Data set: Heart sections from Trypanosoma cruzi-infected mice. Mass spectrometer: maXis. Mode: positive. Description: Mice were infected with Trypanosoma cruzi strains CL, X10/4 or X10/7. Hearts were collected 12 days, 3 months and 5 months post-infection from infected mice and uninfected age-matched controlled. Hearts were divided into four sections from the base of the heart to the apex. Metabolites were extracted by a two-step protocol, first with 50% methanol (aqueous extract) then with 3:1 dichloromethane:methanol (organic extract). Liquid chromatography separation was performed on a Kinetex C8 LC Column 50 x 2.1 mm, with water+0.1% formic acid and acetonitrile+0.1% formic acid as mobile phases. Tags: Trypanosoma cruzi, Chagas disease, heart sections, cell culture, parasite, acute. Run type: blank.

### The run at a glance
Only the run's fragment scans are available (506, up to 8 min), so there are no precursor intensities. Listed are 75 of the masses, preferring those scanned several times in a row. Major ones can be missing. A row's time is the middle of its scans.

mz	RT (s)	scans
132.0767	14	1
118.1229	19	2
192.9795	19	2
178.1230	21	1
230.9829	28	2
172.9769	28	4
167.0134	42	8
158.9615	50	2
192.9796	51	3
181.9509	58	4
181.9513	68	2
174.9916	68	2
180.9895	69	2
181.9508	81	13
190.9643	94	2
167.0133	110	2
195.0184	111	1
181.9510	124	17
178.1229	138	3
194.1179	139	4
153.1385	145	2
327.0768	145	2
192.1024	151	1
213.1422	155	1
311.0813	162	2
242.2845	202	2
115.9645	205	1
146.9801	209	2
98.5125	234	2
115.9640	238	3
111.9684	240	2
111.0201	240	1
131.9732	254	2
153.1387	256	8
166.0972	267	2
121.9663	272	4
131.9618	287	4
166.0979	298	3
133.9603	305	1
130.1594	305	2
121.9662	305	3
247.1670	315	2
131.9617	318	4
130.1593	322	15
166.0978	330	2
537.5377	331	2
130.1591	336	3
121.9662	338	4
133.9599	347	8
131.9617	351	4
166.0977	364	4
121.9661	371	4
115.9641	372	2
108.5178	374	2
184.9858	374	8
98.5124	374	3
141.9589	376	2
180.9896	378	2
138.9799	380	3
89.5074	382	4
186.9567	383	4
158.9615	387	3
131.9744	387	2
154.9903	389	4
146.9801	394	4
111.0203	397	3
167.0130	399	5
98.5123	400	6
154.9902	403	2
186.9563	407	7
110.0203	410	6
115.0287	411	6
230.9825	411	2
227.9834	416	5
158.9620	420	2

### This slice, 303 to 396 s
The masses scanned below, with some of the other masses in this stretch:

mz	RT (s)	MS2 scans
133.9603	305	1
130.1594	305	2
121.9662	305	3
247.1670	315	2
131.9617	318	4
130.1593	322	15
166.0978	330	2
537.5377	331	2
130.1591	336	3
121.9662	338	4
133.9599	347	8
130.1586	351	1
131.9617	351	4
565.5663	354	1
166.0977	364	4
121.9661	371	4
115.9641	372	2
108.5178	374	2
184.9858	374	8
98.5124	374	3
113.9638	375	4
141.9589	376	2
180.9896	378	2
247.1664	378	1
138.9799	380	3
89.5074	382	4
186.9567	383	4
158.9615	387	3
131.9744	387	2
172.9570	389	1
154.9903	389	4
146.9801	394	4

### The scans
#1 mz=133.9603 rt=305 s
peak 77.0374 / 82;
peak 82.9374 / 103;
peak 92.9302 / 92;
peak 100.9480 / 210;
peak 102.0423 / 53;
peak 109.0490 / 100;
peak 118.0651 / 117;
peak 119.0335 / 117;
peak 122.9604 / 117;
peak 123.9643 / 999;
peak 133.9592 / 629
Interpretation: Likely inorganic or metal-containing ion.

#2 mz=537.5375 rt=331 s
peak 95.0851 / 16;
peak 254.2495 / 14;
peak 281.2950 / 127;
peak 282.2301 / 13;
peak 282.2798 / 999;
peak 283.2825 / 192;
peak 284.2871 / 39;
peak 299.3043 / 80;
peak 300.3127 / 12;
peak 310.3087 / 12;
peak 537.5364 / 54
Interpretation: Tentatively N-[2-(hexadecanoylamino)ethyl]hexadecanamide, CCCCCCCCCCCCCCCC(=O)NCCNC(=O)CCCCCCCCCCCCCCC or a related isomer (C34H68N2O2, [M+H]+). Class: Fatty Acyls.
Peak formulas, by exact mass:
- 537.5364: C34H69N2O2+ precursor
- 299.3043: C18H39N2O+
- 282.2798: C18H36NO+
- 281.2950: C18H37N2+

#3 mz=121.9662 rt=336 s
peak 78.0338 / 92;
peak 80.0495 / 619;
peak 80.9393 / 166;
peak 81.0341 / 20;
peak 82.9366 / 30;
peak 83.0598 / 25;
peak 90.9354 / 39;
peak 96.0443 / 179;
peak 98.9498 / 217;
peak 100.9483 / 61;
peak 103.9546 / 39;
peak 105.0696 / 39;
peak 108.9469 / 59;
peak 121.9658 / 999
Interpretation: Likely inorganic or metal-containing ion. This scan alone may not settle the call.

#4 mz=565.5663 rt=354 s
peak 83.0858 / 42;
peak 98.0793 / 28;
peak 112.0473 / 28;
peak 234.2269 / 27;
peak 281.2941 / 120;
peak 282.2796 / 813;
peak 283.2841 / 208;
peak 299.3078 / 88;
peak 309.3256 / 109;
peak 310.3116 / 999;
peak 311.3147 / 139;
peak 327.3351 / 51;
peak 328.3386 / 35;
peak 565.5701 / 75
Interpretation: [M+H]+ of C36H72N2O2; probably N-[2-(hexadecanoylamino)ethyl]octadecanamide, CCCCCCCCCCCCCCCCCC(=O)NCCNC(=O)CCCCCCCCCCCCCCC or a near isomer.
Peak formulas, by exact mass:
- 565.5701: C36H73N2O2+ precursor
- 327.3351: C20H43N2O+
- 310.3116: C20H40NO+
- 309.3256: C20H41N2+
- 299.3078: C18H39N2O+
- 282.2796: C18H36NO+
- 281.2941: C18H37N2+
- 83.0858: C6H11+

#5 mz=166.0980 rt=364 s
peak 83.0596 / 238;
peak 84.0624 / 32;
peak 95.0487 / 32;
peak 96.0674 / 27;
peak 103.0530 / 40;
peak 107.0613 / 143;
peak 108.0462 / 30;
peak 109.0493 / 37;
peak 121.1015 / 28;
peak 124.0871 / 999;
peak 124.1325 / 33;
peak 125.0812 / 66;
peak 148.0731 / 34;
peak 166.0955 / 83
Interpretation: Ion formula probably C8H12N3O+.
Peak formulas, by exact mass:
- 124.0871: C6H10N3+
- 107.0613: C6H7N2+
- 83.0596: C4H7N2+

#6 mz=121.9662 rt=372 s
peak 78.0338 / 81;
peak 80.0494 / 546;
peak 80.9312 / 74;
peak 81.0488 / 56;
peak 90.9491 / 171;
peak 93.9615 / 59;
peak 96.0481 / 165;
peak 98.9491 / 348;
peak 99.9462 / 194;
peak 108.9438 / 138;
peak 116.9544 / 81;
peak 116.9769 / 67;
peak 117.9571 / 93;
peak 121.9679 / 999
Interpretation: Likely inorganic or metal-containing ion. This scan alone may not settle the call.

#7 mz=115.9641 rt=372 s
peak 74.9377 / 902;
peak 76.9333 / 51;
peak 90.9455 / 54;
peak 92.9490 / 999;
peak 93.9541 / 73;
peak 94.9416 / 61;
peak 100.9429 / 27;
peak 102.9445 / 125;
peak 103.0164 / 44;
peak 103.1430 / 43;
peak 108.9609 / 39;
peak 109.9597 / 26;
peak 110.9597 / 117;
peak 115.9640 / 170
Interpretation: Likely inorganic or metal-containing ion.

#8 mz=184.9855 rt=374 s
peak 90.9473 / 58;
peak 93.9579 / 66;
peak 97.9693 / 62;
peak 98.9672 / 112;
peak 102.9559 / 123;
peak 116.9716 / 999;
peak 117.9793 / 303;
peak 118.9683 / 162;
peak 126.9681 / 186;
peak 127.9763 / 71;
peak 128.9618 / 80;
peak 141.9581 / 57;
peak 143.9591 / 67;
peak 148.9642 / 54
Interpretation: Likely inorganic or metal-containing ion.

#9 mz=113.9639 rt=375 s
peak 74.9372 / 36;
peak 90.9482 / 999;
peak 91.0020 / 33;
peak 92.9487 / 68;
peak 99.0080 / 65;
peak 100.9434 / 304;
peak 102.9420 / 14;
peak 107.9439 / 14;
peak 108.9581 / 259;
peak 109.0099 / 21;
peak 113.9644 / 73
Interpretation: Reads as iron adduct ion (FeC2H4NO+).

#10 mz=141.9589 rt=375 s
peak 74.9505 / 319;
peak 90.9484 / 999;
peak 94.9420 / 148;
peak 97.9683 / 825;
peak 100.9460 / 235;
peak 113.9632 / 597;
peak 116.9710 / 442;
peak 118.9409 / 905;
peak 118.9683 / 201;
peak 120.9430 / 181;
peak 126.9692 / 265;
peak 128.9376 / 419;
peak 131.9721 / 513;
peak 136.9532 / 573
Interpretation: Likely inorganic or metal-containing ion.

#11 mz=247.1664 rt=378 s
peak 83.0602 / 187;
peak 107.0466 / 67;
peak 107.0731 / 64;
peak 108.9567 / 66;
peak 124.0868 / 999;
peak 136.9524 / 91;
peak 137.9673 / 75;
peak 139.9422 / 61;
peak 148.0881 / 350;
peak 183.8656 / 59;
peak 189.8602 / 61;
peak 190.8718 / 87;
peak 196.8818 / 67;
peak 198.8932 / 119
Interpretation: Ion formula probably C11H23N2O4+.
Peak formulas, by exact mass:
- 107.0466: C2H7N2O3+
- 83.0602: C4H7N2+

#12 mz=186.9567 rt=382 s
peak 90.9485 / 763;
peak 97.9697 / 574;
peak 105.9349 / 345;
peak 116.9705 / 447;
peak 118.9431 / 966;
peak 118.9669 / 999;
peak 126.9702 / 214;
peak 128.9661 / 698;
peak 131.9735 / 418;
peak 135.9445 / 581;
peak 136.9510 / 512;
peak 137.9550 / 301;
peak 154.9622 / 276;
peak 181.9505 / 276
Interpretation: Likely inorganic or metal-containing ion. This scan alone may not settle the call.

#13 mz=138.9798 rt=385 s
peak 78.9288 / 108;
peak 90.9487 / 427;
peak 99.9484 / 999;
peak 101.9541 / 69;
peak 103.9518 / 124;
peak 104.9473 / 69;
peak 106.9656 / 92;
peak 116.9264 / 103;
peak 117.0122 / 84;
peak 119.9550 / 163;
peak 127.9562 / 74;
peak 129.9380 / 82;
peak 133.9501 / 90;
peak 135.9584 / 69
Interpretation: Likely inorganic or metal-containing ion. This scan alone may not settle the call.

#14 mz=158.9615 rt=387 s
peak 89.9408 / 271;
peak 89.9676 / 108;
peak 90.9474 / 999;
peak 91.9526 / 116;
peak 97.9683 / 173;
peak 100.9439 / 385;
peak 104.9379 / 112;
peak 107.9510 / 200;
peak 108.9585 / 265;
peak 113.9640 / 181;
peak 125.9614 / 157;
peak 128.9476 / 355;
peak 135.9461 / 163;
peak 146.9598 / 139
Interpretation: Likely salt cluster ion. This scan alone may not settle the call.

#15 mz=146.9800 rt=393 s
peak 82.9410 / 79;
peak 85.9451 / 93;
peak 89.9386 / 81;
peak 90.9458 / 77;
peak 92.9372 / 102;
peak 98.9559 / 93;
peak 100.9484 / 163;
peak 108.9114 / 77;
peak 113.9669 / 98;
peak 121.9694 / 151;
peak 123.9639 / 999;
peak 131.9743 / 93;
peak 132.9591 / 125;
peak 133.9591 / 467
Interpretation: Likely inorganic or metal-containing ion. This scan alone may not settle the call.

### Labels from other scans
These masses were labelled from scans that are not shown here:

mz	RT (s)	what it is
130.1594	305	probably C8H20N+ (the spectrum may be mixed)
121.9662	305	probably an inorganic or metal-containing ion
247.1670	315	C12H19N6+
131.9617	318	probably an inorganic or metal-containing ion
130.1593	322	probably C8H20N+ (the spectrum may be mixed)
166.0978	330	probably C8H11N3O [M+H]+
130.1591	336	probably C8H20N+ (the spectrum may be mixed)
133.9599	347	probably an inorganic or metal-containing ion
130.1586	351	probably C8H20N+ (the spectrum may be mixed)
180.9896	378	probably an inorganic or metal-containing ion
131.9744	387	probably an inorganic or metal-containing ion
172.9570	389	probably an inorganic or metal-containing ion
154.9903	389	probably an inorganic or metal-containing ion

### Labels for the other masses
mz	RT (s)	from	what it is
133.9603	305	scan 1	probably an inorganic or metal-containing ion
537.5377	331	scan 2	tentatively N-[2-(hexadecanoylamino)ethyl]hexadecanamide or an isomer, C34H68N2O2 [M+H]+, usually a lab contaminant
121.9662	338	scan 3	probably an inorganic or metal-containing ion
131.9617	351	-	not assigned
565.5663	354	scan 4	likely N-[2-(hexadecanoylamino)ethyl]octadecanamide or an isomer, C36H72N2O2 [M+H]+, usually a lab contaminant
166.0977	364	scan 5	tentatively C8H12N3O+
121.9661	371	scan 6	probably an inorganic or metal-containing ion
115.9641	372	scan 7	probably an inorganic or metal-containing ion
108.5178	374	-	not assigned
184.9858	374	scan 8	probably an inorganic or metal-containing ion
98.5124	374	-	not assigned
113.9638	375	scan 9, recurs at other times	probably an iron adduct ion (perhaps background, or a peak's tail)
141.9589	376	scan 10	probably an inorganic or metal-containing ion
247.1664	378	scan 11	tentatively C11H23N2O4+
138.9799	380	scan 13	probably an inorganic or metal-containing ion
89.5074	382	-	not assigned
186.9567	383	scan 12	probably an inorganic or metal-containing ion
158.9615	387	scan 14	probably a salt cluster ion
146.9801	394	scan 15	probably an inorganic or metal-containing ion